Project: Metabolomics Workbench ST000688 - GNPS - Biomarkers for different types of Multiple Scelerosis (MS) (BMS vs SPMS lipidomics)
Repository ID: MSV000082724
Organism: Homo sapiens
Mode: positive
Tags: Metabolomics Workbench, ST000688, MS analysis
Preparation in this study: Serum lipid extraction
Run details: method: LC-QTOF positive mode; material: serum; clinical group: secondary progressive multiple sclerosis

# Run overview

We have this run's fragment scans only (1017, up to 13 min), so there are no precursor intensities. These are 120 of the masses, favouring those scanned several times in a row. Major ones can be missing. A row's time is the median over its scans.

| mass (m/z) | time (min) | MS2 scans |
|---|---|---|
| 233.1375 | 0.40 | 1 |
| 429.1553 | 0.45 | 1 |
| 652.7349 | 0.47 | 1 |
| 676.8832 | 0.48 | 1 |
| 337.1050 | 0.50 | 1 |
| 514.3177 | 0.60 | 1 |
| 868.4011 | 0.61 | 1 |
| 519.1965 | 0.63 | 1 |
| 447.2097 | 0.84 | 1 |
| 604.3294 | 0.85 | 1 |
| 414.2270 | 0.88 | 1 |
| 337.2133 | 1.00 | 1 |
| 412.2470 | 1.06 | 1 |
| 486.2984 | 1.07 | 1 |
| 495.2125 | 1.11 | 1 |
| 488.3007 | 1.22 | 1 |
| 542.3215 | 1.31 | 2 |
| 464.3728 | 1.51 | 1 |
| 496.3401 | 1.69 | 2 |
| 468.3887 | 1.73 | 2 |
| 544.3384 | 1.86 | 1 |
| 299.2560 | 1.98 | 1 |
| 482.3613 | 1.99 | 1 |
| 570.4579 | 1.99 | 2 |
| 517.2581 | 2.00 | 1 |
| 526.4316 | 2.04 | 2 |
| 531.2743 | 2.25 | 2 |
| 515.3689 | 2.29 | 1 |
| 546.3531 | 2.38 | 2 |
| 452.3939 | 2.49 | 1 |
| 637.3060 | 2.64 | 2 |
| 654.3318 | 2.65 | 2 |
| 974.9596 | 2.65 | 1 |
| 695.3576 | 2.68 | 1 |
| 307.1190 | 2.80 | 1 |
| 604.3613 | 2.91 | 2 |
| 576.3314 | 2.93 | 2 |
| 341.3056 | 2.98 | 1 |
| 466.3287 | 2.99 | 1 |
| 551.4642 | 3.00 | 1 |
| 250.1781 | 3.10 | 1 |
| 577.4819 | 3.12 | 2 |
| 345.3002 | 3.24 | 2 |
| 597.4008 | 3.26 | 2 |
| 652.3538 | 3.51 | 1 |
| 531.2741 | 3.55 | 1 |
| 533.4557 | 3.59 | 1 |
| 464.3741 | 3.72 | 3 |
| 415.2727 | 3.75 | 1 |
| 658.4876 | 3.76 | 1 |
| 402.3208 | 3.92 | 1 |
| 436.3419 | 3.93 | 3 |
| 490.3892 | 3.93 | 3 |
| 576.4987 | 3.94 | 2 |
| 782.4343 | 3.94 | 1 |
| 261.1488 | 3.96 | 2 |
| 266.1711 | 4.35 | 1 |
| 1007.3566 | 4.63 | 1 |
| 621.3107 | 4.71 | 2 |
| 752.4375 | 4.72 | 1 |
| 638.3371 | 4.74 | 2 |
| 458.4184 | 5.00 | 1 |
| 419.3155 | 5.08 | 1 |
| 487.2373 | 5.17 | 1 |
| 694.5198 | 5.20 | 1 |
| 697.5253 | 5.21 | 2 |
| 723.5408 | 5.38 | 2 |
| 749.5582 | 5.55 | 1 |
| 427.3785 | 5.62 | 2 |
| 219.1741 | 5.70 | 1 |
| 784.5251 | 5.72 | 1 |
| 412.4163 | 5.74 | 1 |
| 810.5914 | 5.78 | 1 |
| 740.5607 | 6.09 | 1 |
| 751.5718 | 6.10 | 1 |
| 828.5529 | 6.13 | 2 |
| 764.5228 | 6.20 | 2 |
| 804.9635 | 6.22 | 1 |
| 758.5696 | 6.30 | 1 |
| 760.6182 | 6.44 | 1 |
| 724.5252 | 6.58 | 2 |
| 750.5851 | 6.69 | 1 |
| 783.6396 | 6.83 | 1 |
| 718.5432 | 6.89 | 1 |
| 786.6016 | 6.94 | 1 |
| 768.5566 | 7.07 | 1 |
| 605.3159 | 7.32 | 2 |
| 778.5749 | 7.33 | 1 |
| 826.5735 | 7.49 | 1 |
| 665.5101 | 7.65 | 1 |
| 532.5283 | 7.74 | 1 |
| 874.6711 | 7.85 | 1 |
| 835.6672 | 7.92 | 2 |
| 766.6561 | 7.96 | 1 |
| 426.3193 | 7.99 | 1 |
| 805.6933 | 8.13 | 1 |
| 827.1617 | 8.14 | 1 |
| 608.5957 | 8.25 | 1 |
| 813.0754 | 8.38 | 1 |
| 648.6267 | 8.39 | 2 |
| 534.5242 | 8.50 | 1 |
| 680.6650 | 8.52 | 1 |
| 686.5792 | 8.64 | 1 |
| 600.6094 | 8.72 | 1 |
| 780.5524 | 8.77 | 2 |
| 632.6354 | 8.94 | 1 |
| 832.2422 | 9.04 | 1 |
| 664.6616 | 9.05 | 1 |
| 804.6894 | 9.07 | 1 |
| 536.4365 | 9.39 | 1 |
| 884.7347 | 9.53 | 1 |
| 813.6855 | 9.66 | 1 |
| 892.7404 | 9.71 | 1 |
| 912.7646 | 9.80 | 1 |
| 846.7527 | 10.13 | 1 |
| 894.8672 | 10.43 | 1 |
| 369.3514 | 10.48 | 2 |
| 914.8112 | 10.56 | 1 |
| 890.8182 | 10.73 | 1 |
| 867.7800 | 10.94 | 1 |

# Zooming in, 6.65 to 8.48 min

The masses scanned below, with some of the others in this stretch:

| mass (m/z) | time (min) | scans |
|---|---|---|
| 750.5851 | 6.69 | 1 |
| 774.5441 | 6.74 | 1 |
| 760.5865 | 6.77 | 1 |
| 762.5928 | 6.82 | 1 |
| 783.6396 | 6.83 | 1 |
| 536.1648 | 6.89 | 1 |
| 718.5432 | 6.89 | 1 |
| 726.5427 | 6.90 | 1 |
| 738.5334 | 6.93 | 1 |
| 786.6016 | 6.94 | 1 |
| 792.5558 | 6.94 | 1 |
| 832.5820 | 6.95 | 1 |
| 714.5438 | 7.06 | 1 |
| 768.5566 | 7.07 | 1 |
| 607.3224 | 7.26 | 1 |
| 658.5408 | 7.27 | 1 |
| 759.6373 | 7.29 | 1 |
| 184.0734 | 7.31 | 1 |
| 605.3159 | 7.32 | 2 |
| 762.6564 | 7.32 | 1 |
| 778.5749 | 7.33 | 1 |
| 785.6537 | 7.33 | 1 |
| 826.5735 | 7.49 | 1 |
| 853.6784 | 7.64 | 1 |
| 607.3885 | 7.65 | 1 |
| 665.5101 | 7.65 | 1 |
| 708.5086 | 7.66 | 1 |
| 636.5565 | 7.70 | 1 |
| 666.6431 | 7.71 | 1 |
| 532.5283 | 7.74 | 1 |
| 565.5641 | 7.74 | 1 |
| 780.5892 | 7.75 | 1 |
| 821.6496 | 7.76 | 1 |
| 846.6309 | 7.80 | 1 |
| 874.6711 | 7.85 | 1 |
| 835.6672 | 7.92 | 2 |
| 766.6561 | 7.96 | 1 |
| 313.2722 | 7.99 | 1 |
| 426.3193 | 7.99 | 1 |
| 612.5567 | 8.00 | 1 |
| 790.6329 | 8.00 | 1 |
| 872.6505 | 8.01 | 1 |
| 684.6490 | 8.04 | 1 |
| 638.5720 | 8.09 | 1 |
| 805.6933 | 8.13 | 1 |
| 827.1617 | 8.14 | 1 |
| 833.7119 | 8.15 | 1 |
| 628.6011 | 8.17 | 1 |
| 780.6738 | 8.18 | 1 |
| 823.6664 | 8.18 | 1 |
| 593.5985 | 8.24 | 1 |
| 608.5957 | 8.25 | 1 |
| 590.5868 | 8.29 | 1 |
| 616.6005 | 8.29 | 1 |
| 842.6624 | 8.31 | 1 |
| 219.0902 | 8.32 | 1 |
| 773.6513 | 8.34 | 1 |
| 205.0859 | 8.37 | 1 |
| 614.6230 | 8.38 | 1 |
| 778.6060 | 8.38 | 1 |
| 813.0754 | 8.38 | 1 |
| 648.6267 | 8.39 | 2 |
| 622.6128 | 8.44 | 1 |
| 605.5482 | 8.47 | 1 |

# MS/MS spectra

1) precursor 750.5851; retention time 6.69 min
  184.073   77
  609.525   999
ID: Tentative formulas, best first: C44H80NO8+ 0.22. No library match.

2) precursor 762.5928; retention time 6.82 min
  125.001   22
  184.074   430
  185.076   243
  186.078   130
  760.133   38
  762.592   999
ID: Probably PC 34:1, C42H82NO8P, as [M+H]+. The selected precursor is its M+2 isotope peak.

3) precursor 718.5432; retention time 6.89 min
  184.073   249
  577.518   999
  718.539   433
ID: Ion formula C39H77NO8P+; adduct and structure open. Likely class: Glycerophospholipids.
Peak formulas, by exact mass: m/z 184.073 C5H15NO4P+; m/z 577.518 C37H69O4+; m/z 718.539 C39H77NO8P+ precursor

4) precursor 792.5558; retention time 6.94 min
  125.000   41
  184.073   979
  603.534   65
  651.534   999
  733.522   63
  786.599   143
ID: Ion formula C45H79NO8P+; adduct and structure open. Likely class: Glycerophospholipids.
Peak formulas, by exact mass: m/z 125.000 C2H6O4P+; m/z 184.073 C5H15NO4P+; m/z 603.534 C39H71O4+; m/z 651.534 C43H71O4+

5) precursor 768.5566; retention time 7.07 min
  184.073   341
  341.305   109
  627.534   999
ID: Ion formula C43H79NO8P+; adduct and structure open. Likely class: Glycerophospholipids.
Peak formulas, by exact mass: m/z 184.073 C5H15NO4P+; m/z 341.305 C21H41O3+; m/z 627.534 C41H71O4+

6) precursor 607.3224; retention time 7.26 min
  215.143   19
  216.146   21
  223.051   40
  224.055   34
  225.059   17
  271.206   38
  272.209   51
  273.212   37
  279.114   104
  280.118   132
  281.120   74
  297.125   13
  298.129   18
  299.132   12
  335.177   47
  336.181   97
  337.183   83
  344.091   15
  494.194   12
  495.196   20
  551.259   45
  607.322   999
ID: Best ion formula, uncertain: C33H51O6P2+. The selected precursor is its M+2 isotope peak.

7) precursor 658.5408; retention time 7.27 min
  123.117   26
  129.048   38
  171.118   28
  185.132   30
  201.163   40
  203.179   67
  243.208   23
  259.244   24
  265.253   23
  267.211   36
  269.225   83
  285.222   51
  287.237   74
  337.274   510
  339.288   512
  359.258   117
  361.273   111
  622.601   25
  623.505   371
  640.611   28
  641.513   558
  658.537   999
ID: Fragments are those of a diacylglycerol. Mass fits DG 38:6, C41H68O5, as [M+NH4]+. Sum composition; the individual chains are not resolved.
Peak formulas, by exact mass: m/z 123.117 C9H15+; m/z 171.118 C13H15+; m/z 185.132 C14H17+; m/z 201.163 C15H21+; m/z 203.179 C15H23+; m/z 265.253 C18H33O+; m/z 267.211 C20H27+; m/z 269.225 C20H29+; m/z 285.222 C20H29O+; m/z 287.237 C20H31O+; m/z 337.274 C21H37O3+; m/z 339.288 C21H39O3+; m/z 359.258 C23H35O3+; m/z 361.273 C23H37O3+; m/z 623.505 C41H67O4+ loss of H2O + NH3; m/z 641.513 C41H69O5+ loss of NH3; m/z 658.537 C41H72NO5+ precursor

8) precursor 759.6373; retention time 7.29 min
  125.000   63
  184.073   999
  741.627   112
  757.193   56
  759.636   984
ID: Level 3: SM 38:1;O2 | C43H87N2O6P | [M+H]+.
Peak formulas, by exact mass: m/z 125.000 C2H6O4P+; m/z 184.073 C5H15NO4P+; m/z 741.627 C43H86N2O5P+ loss of H2O; m/z 759.636 C43H88N2O6P+ precursor

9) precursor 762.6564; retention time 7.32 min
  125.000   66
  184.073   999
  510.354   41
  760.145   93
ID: Tentatively the lipid SM 38:0;O2 (C43H89N2O6P, [M+H]+). The selected precursor is its M+1 isotope peak.

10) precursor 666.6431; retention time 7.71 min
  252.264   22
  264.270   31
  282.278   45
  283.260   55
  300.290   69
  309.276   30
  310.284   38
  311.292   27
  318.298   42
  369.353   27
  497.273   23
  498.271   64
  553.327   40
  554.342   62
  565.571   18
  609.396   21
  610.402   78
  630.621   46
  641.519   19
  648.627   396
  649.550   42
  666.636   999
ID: Likely formula C42H83NO4 ([M+H]+, ion C42H84NO4+). A better scan would help confirm this.
Peak formulas, by exact mass: m/z 282.278 C18H36NO+; m/z 300.290 C18H38NO2+; m/z 311.292 C20H39O2+; m/z 318.298 C18H40NO3+; m/z 565.571 C41H73+; m/z 630.621 C42H80NO2+ loss of 2 H2O; m/z 648.627 C42H82NO3+ loss of H2O; m/z 666.636 C42H84NO4+ precursor

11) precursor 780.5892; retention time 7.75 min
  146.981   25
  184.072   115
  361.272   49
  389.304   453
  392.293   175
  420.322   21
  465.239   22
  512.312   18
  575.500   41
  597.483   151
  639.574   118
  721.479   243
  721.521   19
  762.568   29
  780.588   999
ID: Ion formula C45H83NO7P+; adduct and structure open. Likely class: Glycerophospholipids.
Peak formulas, by exact mass: m/z 184.072 C5H15NO4P+; m/z 361.272 C23H37O3+; m/z 389.304 C25H41O3+; m/z 420.322 C22H47NO4P+; m/z 512.312 C27H47NO6P+; m/z 575.500 C37H67O4+; m/z 639.574 C43H75O3+; m/z 721.521 C42H74O7P+ loss of C3H9N; m/z 780.588 C45H83NO7P+ precursor

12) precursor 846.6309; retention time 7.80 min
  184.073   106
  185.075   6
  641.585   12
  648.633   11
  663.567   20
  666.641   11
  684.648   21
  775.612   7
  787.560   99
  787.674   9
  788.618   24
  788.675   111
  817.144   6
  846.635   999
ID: Best ion formula, uncertain: C48H90NNaO7P+. Likely class: Glycerophospholipids. A better scan would help confirm this.
Peak formulas, by exact mass: m/z 666.641 C42H84NO4+; m/z 787.560 C45H81NaO7P+ loss of C3H9N; m/z 846.635 C48H90NNaO7P+ precursor

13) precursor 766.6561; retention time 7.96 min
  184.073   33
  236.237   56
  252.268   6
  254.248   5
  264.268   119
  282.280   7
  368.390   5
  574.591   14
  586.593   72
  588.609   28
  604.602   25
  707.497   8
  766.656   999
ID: Likely formula C46H89NO8 ([M+H-H2O]+, ion C46H88NO7+).
Peak formulas, by exact mass: m/z 236.237 C16H30N+; m/z 252.268 C17H34N+; m/z 254.248 C16H32NO+; m/z 264.268 C18H34N+; m/z 282.280 C18H36NO+; m/z 368.390 C24H50NO+; m/z 574.591 C39H76NO+; m/z 586.593 C40H76NO+; m/z 588.609 C40H78NO+; m/z 604.602 C40H78NO2+; m/z 766.656 C46H88NO7+ precursor

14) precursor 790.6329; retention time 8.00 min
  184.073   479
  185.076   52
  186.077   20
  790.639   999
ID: [M+H]+ of PC 36:0, C44H88NO8P (rule-based lipid annotation).
Peak formulas, by exact mass: m/z 184.073 C5H15NO4P+; m/z 790.639 C44H89NO8P+ precursor

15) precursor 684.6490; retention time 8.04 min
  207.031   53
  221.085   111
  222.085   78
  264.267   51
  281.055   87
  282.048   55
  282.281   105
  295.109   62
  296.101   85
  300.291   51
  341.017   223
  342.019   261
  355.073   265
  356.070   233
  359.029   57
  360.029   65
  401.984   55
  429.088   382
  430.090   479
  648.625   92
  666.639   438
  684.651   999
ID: Precursor loses H2O to 666.639, 2 H2O to 648.625. Formula: undetermined. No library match.

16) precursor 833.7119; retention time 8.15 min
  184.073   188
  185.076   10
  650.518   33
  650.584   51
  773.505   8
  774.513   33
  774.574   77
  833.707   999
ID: Likely formula C47H97N2O7P ([M+H]+, ion C47H98N2O7P+).
Peak formulas, by exact mass: m/z 184.073 C5H15NO4P+; m/z 650.584 C37H81NO5P+; m/z 833.707 C47H98N2O7P+ precursor

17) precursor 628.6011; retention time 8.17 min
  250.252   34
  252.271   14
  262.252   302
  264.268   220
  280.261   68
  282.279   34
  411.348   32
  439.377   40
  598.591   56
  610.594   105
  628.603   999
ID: Cer 42:3;O2, C42H79NO3, [M+H-H2O]+; ceramide by its class-specific fragments.
Peak formulas, by exact mass: m/z 250.252 C17H32N+; m/z 262.252 C18H32N+; m/z 264.268 C18H34N+; m/z 280.261 C18H34NO+; m/z 282.279 C18H36NO+; m/z 598.591 C41H76NO+ loss of CH2O; m/z 610.594 C42H76NO+ loss of H2O; m/z 628.603 C42H78NO2+ precursor

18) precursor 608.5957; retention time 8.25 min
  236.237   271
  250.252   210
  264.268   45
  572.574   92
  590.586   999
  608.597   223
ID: Tentatively the lipid Cer 39:1;O2 (C39H77NO3, [M+H]+).
Peak formulas, by exact mass: m/z 236.237 C16H30N+; m/z 250.252 C17H32N+; m/z 264.268 C18H34N+; m/z 572.574 C39H74NO+ loss of 2 H2O; m/z 590.586 C39H76NO2+ loss of H2O; m/z 608.597 C39H78NO3+ precursor

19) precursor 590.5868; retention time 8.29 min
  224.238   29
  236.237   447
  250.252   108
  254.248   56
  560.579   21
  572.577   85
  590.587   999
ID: Comes out with scan 18, and together they fit one molecule, C39H77NO3, as [M+H]+ there and [M+H-H2O]+ here. So this ion is probably C39H76NO2+.
Peak formulas, by exact mass: m/z 224.238 C15H30N+; m/z 236.237 C16H30N+; m/z 250.252 C17H32N+; m/z 254.248 C16H32NO+; m/z 560.579 C38H74NO+ loss of CH2O; m/z 572.577 C39H74NO+ loss of H2O; m/z 590.587 C39H76NO2+ precursor

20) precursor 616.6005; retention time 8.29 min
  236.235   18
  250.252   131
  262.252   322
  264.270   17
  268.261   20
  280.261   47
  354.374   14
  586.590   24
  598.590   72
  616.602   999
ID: Ion formula C41H78NO2+; adduct and structure open. Likely class: Fatty Acyls.
Peak formulas, by exact mass: m/z 250.252 C17H32N+; m/z 262.252 C18H32N+; m/z 264.270 C18H34N+; m/z 280.261 C18H34NO+; m/z 354.374 C23H48NO+; m/z 586.590 C40H76NO+ loss of CH2O; m/z 598.590 C41H76NO+ loss of H2O; m/z 616.602 C41H78NO2+ precursor

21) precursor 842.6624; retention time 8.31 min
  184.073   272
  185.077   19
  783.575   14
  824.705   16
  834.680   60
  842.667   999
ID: Level 3: PC 40:2 | C48H92NO8P | [M+H]+. Only the total of carbons and double bonds is known.
Peak formulas, by exact mass: m/z 184.073 C5H15NO4P+; m/z 842.667 C48H93NO8P+ precursor

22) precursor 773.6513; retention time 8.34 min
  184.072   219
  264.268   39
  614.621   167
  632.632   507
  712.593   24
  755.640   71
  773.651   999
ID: Ion formula C44H90N2O6P+; adduct and structure open. Likely class: Organic phosphoric acids and derivatives.
Peak formulas, by exact mass: m/z 184.072 C5H15NO4P+; m/z 264.268 C18H34N+; m/z 614.621 C42H80NO+; m/z 632.632 C42H82NO2+; m/z 755.640 C44H88N2O5P+ loss of H2O; m/z 773.651 C44H90N2O6P+ precursor

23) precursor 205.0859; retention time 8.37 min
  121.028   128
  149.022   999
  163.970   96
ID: Ion formula C12H13O3+; adduct and structure open. Likely class: Benzene and substituted derivatives.
Peak formulas, by exact mass: m/z 121.028 C7H5O2+ loss of C5H8O; m/z 149.022 C8H5O3+ loss of C4H8

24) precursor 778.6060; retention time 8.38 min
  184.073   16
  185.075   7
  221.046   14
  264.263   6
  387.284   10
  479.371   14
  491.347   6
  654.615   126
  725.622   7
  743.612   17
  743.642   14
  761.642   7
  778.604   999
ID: Ion formula C44H86NNaO6P+; adduct and structure open. Another ion of the same compound would help confirm this.
Peak formulas, by exact mass: m/z 387.284 C23H40NaO3+; m/z 654.615 C42H81NNaO2+; m/z 725.622 C44H86O5P+ loss of NNaO; m/z 778.604 C44H86NNaO6P+ precursor

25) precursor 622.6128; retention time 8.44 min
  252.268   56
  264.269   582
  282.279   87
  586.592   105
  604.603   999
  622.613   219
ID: Fragments are those of a ceramide. Mass fits Cer 18:1;O2/22:0, C40H79NO3, as [M+H]+.
Peak formulas, by exact mass: m/z 252.268 C17H34N+; m/z 264.269 C18H34N+; m/z 282.279 C18H36NO+; m/z 586.592 C40H76NO+ loss of 2 H2O; m/z 604.603 C40H78NO2+ loss of H2O; m/z 622.613 C40H80NO3+ precursor

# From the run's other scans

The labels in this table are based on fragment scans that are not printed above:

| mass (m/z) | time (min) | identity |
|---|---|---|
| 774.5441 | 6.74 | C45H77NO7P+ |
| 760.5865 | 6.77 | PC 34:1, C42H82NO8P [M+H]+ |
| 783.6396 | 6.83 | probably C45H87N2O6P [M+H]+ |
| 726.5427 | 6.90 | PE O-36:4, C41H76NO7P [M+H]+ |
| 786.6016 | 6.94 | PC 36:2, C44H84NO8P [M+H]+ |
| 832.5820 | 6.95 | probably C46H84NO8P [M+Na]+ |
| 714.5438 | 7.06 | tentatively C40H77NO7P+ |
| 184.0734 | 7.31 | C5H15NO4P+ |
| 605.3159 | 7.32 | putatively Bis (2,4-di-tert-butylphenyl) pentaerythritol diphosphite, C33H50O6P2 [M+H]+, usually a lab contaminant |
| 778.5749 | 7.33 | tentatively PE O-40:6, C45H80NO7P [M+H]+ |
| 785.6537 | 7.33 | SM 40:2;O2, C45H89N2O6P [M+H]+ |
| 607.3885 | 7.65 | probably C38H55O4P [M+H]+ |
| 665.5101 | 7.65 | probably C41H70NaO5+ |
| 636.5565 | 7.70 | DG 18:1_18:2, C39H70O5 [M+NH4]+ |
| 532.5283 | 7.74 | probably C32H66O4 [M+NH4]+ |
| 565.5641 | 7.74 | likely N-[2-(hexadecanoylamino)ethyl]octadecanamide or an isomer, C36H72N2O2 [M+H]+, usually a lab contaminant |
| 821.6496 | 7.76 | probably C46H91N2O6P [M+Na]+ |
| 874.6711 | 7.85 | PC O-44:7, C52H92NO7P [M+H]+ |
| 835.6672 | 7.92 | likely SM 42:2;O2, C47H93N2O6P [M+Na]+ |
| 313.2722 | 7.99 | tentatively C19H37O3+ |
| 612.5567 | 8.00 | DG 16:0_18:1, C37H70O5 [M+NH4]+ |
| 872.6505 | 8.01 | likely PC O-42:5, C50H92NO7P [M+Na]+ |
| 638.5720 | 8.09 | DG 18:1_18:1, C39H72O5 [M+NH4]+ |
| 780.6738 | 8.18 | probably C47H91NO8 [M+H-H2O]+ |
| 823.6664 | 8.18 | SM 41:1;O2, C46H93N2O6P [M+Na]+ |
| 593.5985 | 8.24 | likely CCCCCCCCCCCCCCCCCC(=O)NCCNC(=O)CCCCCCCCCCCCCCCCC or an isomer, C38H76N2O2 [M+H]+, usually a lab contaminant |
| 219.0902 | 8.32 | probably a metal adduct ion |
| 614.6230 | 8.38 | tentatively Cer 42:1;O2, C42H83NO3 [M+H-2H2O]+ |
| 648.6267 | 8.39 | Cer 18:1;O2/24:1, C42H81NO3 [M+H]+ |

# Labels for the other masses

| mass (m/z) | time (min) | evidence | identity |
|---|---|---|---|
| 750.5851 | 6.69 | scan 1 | unknown |
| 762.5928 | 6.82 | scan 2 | perhaps an isotope peak of C42H83NO8P+ |
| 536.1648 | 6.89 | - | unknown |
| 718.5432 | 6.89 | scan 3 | C39H77NO8P+ |
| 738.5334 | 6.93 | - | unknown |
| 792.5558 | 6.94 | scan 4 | C45H79NO8P+ |
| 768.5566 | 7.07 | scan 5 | C43H79NO8P+ |
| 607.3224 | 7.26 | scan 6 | perhaps an isotope peak of C33H51O6P2+ |
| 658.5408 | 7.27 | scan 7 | DG 38:6, C41H68O5 [M+NH4]+ |
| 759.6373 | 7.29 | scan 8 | SM 38:1;O2, C43H87N2O6P [M+H]+ |
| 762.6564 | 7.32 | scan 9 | perhaps an isotope peak of C43H90N2O6P+ |
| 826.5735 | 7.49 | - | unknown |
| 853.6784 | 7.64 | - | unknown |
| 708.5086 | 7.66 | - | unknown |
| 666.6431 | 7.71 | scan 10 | probably C42H83NO4 [M+H]+ |
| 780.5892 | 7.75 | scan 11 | C45H83NO7P+ |
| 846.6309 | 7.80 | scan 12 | tentatively C48H90NNaO7P+ |
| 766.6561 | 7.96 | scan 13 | probably C46H89NO8 [M+H-H2O]+ |
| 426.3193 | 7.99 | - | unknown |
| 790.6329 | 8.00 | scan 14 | PC 36:0, C44H88NO8P [M+H]+ |
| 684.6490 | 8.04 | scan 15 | unknown |
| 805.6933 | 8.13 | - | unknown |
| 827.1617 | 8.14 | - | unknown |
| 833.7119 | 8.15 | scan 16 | probably C47H97N2O7P [M+H]+ |
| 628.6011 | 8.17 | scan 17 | Cer 42:3;O2, C42H79NO3 [M+H-H2O]+ |
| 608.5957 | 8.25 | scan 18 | tentatively Cer 39:1;O2, C39H77NO3 [M+H]+ |
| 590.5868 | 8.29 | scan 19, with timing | probably [M+H-H2O]+ of the molecule that gives 608.5957 (tentatively Cer 39:1;O2) |
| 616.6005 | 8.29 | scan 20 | C41H78NO2+ |
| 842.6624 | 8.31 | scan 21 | PC 40:2, C48H92NO8P [M+H]+ |
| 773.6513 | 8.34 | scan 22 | C44H90N2O6P+ |
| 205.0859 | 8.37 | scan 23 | C12H13O3+ |
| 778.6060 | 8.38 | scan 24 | probably C44H86NNaO6P+ |
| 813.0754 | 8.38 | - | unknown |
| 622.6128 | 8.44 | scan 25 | Cer 18:1;O2/22:0, C40H79NO3 [M+H]+ |
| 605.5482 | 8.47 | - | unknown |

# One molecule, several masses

- At 8.25 min, 2 masses probably come from one molecule, tentatively Cer 39:1;O2 (C39H77NO3): 608.5957 [M+H]+ and 590.5868 [M+H-H2O]+.